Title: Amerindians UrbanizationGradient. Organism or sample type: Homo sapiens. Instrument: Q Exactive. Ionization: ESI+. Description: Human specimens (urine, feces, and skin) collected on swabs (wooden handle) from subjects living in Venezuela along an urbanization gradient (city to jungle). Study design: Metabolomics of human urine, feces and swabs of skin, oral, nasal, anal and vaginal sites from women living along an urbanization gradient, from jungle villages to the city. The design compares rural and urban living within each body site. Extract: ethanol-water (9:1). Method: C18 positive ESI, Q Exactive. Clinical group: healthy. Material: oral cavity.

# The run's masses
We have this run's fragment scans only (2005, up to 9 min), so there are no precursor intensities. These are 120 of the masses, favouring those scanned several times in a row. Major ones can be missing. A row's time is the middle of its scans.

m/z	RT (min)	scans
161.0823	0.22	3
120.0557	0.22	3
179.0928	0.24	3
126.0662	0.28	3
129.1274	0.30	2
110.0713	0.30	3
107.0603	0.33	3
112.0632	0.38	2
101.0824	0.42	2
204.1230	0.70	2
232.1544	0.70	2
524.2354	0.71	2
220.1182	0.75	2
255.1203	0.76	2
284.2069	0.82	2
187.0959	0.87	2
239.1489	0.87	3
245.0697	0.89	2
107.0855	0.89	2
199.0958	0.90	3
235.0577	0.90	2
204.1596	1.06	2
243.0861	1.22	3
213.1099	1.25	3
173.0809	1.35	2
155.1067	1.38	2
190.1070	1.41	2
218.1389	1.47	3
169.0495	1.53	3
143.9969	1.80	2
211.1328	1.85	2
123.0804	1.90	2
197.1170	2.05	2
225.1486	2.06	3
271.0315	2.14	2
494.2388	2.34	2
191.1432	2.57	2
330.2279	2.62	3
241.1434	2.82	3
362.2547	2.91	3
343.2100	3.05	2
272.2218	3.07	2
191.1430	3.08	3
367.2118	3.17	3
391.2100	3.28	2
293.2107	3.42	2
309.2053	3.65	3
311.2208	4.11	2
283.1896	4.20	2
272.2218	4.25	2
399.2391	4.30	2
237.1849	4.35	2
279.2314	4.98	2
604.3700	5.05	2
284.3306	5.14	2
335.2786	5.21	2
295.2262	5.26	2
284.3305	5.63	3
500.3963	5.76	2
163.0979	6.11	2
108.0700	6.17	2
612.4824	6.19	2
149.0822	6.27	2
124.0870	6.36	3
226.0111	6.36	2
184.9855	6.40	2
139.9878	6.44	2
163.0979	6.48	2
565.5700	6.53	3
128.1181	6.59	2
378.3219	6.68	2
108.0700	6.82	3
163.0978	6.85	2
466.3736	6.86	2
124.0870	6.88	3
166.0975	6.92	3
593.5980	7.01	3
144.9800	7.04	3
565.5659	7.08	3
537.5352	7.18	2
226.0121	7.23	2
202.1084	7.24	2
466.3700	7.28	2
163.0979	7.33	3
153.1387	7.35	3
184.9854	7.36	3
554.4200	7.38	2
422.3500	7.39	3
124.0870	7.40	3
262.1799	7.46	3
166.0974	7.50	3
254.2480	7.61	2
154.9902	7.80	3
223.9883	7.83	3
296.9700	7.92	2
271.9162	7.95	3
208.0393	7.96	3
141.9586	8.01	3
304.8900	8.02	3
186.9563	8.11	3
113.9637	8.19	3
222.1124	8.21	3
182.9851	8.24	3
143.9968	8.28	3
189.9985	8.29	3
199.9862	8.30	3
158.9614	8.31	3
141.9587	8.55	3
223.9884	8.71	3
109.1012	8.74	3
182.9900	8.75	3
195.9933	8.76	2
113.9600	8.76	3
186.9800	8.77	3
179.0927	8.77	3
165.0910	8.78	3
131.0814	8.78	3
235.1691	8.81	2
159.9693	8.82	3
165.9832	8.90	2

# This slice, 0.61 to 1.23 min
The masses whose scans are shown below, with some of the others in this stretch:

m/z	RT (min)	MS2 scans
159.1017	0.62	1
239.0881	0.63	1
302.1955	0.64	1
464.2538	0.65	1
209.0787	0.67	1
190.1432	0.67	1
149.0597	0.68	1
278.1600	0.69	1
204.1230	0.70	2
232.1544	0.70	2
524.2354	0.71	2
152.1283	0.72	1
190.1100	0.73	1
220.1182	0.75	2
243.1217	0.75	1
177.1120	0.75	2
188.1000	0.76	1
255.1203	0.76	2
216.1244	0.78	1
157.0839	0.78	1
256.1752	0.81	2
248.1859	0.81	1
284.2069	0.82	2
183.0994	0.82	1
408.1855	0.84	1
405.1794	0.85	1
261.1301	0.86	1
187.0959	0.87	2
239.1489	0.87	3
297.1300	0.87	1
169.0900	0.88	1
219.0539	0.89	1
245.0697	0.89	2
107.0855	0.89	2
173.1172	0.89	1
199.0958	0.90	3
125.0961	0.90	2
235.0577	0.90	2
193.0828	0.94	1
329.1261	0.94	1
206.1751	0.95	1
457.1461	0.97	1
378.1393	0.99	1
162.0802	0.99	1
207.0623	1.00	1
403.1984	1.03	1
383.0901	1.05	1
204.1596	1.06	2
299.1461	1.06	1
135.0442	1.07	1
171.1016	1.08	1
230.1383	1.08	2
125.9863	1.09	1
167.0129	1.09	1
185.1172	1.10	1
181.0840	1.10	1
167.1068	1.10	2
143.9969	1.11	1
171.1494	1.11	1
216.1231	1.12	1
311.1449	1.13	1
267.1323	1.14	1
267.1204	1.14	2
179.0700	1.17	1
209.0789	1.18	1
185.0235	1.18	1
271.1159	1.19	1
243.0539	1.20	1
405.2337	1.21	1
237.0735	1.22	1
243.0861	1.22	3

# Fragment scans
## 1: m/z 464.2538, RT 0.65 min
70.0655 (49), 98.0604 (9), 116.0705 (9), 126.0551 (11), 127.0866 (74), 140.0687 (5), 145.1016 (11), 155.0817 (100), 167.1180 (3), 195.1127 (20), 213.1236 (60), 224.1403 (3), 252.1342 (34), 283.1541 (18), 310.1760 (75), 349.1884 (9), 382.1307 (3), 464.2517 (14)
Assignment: By mass alone: 155.0817 C7H11N2O2+, 145.1016 C11H13+, 127.0866 C6H11N2O+, 126.0551 C6H8NO2+, 70.0655 C4H8N+. Ranked ion formulas (unconfirmed): C27H34N3O4+ 0.75. The first would be C27H33N3O4 as [M+H]+.

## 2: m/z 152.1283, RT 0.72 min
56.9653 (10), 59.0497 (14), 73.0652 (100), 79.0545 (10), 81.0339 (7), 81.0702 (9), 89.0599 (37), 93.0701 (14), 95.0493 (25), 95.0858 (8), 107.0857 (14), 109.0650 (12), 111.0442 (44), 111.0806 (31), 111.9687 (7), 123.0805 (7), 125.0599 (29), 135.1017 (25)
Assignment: Mass differences fit NH3 to 135.1017. Assigned product ions: 135.1017 C6H15O3+, 89.0599 C4H9O2+, 73.0652 C4H9O+. Tentatively 2-(2-Ethoxyethoxy)ethanol, CCOCCOCCO (C6H14O3, [M+NH4]+). (p = 0.60).
Ranked candidates for C6H14O3 [M+NH4]+:
  2-(2-Ethoxyethoxy)ethanol, CCOCCOCCO, p=0.60
  other, p=0.40

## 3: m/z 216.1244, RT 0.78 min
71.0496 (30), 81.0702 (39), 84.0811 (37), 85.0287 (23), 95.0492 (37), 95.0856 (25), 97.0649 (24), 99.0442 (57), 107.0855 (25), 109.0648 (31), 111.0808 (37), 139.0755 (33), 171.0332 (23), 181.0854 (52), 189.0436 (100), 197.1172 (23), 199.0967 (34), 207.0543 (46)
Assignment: Mass differences fit C5H8O4 to 84.0811. By mass alone: 111.0808 C7H11O+, 99.0442 C5H7O2+, 95.0492 C6H7O+, 84.0811 C5H10N+, 81.0702 C6H9+.

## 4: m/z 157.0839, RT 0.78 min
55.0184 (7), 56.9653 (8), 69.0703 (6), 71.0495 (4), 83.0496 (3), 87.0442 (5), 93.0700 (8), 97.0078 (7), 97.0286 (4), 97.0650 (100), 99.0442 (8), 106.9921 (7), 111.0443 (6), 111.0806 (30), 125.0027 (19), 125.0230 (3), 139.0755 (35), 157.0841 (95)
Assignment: Appears at about the same time as scan 2, and the two masses fit one molecule, C6H14O3, as [M+NH4]+ there and [M+Na]+ here. So this ion is probably C6H14NaO3+.

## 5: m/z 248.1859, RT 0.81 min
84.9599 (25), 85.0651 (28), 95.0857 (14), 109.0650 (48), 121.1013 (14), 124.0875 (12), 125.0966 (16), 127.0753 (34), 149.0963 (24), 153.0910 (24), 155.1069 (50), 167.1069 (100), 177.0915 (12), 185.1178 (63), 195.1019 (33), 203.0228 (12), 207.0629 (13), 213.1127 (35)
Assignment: C12H26NO4+; most likely C12H22O4 as [M+NH4]+. No structure assigned. (p = 0.87)

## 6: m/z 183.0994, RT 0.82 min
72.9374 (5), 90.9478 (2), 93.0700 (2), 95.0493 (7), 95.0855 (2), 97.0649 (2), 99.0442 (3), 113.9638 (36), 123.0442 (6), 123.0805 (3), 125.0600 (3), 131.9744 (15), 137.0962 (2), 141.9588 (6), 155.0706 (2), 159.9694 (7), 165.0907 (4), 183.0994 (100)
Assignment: Ion formula probably C6H11N6O+. This scan alone may not settle the call.

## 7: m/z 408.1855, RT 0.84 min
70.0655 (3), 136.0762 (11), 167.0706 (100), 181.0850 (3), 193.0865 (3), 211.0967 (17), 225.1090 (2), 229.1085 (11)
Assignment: Tentatively COc1cc(CC(O)CO)cc(OC)c1OC1OC(CO)C(O)C(O)C1O or a related isomer (C17H26O10, [M+NH4]+). (p = 0.52)

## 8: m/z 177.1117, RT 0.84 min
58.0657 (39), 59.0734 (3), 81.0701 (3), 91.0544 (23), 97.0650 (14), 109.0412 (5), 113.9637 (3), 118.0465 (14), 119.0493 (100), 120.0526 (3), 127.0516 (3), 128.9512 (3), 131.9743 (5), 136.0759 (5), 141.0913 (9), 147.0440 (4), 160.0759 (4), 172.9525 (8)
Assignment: Fragments: 141.0913 C8H13O2+, 97.0650 C6H9O+, 91.0544 C7H7+. C8H17O4+; most likely C8H16O4 as [M+H]+. No structure assigned. Much of the strong signal is not assigned to this ion.

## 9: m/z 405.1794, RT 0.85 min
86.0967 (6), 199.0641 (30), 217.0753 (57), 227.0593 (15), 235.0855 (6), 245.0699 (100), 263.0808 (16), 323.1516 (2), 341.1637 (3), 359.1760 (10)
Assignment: By mass alone: 86.0967 C5H12N+. Ranked ion formulas (unconfirmed): C16H29N4O6S+ 0.20.

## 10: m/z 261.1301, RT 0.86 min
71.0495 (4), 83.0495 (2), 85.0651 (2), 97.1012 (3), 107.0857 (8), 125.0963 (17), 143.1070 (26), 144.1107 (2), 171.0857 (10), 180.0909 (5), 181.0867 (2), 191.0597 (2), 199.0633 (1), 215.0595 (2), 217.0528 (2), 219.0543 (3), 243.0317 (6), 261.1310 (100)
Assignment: Tentatively pentaethylene glycol, OCCOCCOCCOCCOCCO or a related isomer (C10H22O6, [M+Na]+). This ion alone may not settle the call. (p = 0.51)

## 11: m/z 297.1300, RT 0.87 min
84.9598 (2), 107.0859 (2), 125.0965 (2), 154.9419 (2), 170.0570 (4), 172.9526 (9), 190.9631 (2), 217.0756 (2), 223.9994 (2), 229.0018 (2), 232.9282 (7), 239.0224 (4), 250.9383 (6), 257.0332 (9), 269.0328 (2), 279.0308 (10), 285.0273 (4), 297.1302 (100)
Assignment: Likely inorganic or metal-containing ion. This scan alone may not settle the call. (p = 0.77)

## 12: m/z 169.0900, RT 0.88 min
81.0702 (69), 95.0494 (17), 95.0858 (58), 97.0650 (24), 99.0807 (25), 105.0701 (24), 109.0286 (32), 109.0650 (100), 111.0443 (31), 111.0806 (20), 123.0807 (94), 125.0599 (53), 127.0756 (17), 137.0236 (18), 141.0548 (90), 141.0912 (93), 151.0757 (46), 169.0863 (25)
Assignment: Unknown.

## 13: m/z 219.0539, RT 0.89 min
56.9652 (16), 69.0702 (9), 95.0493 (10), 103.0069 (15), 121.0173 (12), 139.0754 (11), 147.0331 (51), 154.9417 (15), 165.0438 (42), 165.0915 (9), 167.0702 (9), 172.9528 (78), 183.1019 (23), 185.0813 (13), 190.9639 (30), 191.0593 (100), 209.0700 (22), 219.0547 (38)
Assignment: Likely calcium adduct ion: CaC8H14NO2Na+. (p = 0.56)

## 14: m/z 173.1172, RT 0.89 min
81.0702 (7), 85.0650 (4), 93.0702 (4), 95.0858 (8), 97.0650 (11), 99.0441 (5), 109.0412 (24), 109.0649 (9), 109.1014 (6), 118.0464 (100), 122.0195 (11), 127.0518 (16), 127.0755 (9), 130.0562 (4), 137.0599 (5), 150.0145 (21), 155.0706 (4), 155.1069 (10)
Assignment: Mass differences fit H2O to 155.1069. Peaks explained: 155.1069 C9H15O2+, 109.0649 C7H9O+, 97.0650 C6H9O+. C9H17O3+; most likely C9H16O3 as [M+H]+. No structure assigned. Much of the strong signal is not assigned to this ion.

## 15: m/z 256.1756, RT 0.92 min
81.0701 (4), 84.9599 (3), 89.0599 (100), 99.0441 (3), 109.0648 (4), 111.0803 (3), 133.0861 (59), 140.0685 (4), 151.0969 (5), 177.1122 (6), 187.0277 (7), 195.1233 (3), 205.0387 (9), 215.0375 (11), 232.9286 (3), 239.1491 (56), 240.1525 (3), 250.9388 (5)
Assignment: Appears at about the same time as scan 10, and together they fit one molecule, C10H22O6, as [M+Na]+ there and [M+NH4]+ here. Mass differences fit NH3 to 239.1491. Fragments: 239.1491 C10H23O6+, 89.0599 C4H9O2+. Tentatively pentaethylene glycol, OCCOCCOCCOCCOCCO (C10H22O6, [M+NH4]+). (p = 0.62).
Ranked candidates for C10H22O6 [M+NH4]+:
  pentaethylene glycol, OCCOCCOCCOCCOCCO, p=0.62
  other, p=0.38

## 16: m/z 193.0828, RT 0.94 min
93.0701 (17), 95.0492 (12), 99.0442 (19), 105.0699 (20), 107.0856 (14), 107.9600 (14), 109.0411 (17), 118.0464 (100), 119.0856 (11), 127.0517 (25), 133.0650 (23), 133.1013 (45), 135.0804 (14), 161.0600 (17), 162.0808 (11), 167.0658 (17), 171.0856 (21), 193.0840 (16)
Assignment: Ion formula probably C9H14NaO3+. The call may need more than this one scan.

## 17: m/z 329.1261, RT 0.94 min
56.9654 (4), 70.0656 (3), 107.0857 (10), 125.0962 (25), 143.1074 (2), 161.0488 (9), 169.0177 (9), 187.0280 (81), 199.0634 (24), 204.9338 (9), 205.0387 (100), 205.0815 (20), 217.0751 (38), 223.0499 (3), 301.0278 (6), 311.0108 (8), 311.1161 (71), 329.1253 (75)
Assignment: Mass differences fit H2O to 311.1161. By mass alone: 107.0857 C8H11+.

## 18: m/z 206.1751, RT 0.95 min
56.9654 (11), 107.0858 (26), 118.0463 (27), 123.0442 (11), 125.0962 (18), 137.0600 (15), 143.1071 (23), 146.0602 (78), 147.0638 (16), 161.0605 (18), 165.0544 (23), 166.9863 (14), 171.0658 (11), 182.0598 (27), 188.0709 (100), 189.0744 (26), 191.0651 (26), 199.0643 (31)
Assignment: Assigned product ions: 143.1071 C8H15O2+, 107.0858 C8H11+. Ion formula probably C10H24NO3+. Much of the strong signal is not assigned to this ion.

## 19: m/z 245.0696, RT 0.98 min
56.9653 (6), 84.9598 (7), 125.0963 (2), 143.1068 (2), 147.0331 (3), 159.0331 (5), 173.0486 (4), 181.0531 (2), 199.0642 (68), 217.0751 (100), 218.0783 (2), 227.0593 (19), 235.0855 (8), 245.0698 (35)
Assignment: Likely metal adduct ion. (p = 0.85)

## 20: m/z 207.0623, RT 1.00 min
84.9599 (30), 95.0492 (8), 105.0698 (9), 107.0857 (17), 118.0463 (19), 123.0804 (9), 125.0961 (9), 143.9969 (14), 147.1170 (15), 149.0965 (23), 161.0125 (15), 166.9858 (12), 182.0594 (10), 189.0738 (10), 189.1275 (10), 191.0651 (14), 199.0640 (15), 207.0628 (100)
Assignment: Ion formula probably C9H12NaO4+. This ion alone may not settle the call. Much of the strong signal is not assigned to this ion.

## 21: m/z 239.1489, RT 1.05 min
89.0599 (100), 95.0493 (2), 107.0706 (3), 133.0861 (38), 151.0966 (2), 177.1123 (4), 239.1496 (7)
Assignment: Comes out with scan 10, and the two masses fit one molecule, C10H22O6, as [M+Na]+ there and [M+H]+ here. Likely pentaethylene glycol, OCCOCCOCCOCCOCCO (C10H22O6, [M+H]+). (p = 0.89). Class: Organooxygen compounds.
Ranked candidates for C10H22O6 [M+H]+:
  pentaethylene glycol, OCCOCCOCCOCCOCCO, p=0.89
  other, p=0.11

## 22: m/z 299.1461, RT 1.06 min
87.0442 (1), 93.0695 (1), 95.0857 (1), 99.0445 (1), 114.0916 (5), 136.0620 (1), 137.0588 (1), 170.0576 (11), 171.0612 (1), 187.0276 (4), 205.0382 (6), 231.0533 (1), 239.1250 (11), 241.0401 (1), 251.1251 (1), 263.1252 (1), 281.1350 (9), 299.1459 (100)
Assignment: Mass differences fit H2O to 281.1350, C2H4O2 to 239.1250. Ion formula probably C13H24NaO6+. This scan alone may not settle the call.

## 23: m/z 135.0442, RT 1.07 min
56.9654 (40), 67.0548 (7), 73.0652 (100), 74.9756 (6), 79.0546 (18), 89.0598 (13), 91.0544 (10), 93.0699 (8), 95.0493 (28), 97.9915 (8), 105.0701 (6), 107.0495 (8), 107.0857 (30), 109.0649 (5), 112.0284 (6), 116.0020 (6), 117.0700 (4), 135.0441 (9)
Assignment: Mass differences fit CO2 to 91.0544. Fragment formulas: 107.0495 C7H7O+, 91.0544 C7H7+, 79.0546 C6H7+. Ion formula probably C8H7O2+. Much of the strong signal is not assigned to this ion.

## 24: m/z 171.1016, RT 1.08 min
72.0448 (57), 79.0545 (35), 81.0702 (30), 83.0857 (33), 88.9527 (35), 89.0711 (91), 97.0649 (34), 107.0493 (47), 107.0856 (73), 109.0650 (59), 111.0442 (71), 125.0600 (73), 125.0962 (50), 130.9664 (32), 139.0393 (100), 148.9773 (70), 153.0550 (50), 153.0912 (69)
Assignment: Mass differences fit H2O to 153.0912, C2H6O to 125.0600, CH2O2 + H2O to 107.0856. Fragments: 153.0912 C9H13O2+, 125.0600 C7H9O2+, 111.0442 C6H7O2+, 107.0856 C8H11+. C9H15O3+; most likely C9H14O3 as [M+H]+. No structure assigned. (p = 0.92)

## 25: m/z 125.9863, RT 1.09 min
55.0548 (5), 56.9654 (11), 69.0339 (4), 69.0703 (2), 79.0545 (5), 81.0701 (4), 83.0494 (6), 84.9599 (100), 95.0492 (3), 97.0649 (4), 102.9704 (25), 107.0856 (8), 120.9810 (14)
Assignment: Likely calcium adduct ion: CaC3H4NO2+. (p = 0.65)

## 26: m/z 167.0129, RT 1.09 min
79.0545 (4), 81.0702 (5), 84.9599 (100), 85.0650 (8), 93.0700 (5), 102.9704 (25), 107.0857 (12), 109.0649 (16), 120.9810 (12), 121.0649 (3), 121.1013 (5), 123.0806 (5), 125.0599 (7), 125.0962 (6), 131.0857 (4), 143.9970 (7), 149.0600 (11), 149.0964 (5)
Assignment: Likely calcium adduct ion: CaC5H7N2O2+. This scan alone may not settle the call. (p = 0.87)

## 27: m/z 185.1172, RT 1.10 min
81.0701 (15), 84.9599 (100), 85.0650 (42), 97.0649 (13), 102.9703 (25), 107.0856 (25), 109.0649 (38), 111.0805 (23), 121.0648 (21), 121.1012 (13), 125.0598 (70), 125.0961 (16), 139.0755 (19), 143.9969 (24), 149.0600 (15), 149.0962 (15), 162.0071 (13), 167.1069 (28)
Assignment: Mass differences fit H2O to 167.1069, 2 H2O to 149.0962, C2H6O to 139.0755. C10H17O3+; most likely C10H16O3 as [M+H]+. No structure assigned. (p = 0.85)

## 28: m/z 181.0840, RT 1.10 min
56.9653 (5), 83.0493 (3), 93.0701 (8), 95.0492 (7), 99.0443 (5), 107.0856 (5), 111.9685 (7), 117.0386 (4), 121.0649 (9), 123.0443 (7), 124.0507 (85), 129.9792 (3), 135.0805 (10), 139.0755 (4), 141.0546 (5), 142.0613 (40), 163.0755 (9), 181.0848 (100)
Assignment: Ion formula probably C10H13O3+.

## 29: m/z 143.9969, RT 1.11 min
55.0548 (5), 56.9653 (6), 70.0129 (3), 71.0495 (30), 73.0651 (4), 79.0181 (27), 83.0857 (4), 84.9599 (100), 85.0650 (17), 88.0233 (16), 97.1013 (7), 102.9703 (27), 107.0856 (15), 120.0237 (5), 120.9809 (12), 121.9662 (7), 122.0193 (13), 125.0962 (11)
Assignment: By mass alone: 79.0181 C5H3O+.

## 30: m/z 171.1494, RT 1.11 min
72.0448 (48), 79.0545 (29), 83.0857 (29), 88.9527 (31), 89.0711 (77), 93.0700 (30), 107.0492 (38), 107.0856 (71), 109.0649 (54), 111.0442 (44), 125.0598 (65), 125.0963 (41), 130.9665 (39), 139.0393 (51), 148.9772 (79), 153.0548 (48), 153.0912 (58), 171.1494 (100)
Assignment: Ion formula probably C9H19N2O+. This scan alone may not settle the call. Much of the strong signal is not assigned to this ion.

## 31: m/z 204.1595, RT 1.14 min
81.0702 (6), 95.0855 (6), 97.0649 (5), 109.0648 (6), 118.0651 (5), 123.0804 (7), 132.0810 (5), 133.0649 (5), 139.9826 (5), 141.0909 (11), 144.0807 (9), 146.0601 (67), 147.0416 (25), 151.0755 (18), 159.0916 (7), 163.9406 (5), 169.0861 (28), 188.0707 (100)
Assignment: Ion formula probably C10H22NO3+. This scan alone may not settle the call. Much of the strong signal is not assigned to this ion.

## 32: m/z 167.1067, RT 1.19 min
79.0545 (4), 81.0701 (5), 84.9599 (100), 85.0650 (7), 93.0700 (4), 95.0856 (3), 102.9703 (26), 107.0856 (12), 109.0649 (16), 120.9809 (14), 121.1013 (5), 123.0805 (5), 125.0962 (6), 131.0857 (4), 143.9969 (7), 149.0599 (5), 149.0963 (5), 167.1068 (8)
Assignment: Appears at about the same time as scan 27, and the two masses fit one molecule, C10H16O3, as [M+H]+ there and [M+H-H2O]+ here. The ion is then C10H15O2+.

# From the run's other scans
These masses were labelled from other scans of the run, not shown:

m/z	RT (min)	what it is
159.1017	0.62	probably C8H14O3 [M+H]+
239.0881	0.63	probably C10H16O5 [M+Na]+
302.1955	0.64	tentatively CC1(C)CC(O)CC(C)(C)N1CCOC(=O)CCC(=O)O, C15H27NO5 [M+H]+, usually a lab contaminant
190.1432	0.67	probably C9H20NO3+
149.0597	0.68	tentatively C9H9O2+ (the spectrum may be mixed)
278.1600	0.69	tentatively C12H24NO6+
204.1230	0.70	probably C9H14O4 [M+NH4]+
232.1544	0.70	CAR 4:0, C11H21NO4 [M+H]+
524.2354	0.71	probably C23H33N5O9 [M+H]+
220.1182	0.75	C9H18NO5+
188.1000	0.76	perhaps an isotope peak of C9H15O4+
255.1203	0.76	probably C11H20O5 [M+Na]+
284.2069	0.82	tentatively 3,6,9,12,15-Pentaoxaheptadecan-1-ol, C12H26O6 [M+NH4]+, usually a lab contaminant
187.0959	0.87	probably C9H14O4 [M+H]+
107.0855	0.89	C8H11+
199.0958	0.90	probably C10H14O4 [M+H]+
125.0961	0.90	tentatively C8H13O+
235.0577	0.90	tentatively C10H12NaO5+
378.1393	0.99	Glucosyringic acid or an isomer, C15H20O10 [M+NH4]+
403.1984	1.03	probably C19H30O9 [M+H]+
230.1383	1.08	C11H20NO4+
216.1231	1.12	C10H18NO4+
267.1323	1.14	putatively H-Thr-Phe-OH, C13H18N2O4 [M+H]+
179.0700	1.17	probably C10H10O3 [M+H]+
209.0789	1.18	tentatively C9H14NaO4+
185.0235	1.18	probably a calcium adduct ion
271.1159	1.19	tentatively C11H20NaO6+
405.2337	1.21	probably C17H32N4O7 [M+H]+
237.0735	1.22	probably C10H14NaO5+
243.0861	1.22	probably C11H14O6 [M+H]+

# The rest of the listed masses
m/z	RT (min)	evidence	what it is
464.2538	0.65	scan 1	unlabelled
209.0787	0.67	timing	probably [M+Na]+ of the molecule that gives 204.1230 (C9H14O4)
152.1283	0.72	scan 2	tentatively 2-(2-Ethoxyethoxy)ethanol, C6H14O3 [M+NH4]+, usually a lab contaminant
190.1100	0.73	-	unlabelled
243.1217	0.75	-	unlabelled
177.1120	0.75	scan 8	probably C8H16O4 [M+H]+ (the spectrum may be mixed)
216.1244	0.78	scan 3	unlabelled
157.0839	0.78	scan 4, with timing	probably [M+Na]+ of the molecule that gives 152.1283 (tentatively 2-(2-Ethoxyethoxy)ethanol), usually a lab contaminant
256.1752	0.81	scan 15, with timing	probably [M+NH4]+ of the molecule that gives 239.1489 (likely pentaethylene glycol), usually a lab contaminant
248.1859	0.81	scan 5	probably C12H22O4 [M+NH4]+
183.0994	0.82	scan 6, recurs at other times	tentatively C6H11N6O+ (perhaps background, or a peak's tail)
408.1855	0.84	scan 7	tentatively COc1cc(CC(O)CO)cc(OC)c1OC1OC(CO)C(O)C(O)C1O or an isomer, C17H26O10 [M+NH4]+
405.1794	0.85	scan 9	unlabelled
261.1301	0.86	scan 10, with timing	probably [M+Na]+ of the molecule that gives 239.1489 (likely pentaethylene glycol), usually a lab contaminant
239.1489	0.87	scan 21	likely pentaethylene glycol, C10H22O6 [M+H]+, usually a lab contaminant
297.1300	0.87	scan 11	probably an inorganic or metal-containing ion
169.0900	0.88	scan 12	unlabelled
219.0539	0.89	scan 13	probably a calcium adduct ion
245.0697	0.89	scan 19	probably a metal adduct ion
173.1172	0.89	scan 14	probably C9H16O3 [M+H]+ (the spectrum may be mixed)
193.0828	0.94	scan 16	tentatively C9H14NaO3+
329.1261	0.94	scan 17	unlabelled
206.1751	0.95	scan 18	tentatively C10H24NO3+ (the spectrum may be mixed)
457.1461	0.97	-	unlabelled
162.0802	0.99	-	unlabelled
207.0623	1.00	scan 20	tentatively C9H12NaO4+ (the spectrum may be mixed)
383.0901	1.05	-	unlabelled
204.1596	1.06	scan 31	tentatively C10H22NO3+ (the spectrum may be mixed)
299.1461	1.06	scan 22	tentatively C13H24NaO6+
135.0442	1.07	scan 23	tentatively C8H7O2+ (the spectrum may be mixed)
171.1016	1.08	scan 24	probably C9H14O3 [M+H]+
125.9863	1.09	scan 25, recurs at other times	probably a calcium adduct ion (perhaps background, or a peak's tail)
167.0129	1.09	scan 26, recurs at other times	probably a calcium adduct ion (perhaps background, or a peak's tail)
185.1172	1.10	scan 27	probably C10H16O3 [M+H]+
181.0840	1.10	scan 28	tentatively C10H13O3+
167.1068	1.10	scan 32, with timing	probably [M+H-H2O]+ of the molecule that gives 185.1172 (C10H16O3)
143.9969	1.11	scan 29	unlabelled
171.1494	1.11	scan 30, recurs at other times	tentatively C9H19N2O+ (the spectrum may be mixed) (perhaps background, or a peak's tail)
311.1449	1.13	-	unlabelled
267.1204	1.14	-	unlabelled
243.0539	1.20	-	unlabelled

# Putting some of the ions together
- At 0.70 min, 2 masses probably come from one molecule, C9H14O4: 204.1230 [M+NH4]+ and 209.0787 [M+Na]+.
- At 0.72 min, 2 masses probably come from one molecule, tentatively 2-(2-Ethoxyethoxy)ethanol (C6H14O3), usually a lab contaminant: 152.1283 [M+NH4]+ and 157.0839 [M+Na]+.
- At 0.87 min, 3 masses probably come from one molecule, likely pentaethylene glycol (C10H22O6), usually a lab contaminant: 239.1489 [M+H]+, 261.1301 [M+Na]+ and 256.1752 [M+NH4]+.
- At 1.10 min, 2 masses probably come from one molecule, C10H16O3: 185.1172 [M+H]+ and 167.1068 [M+H-H2O]+.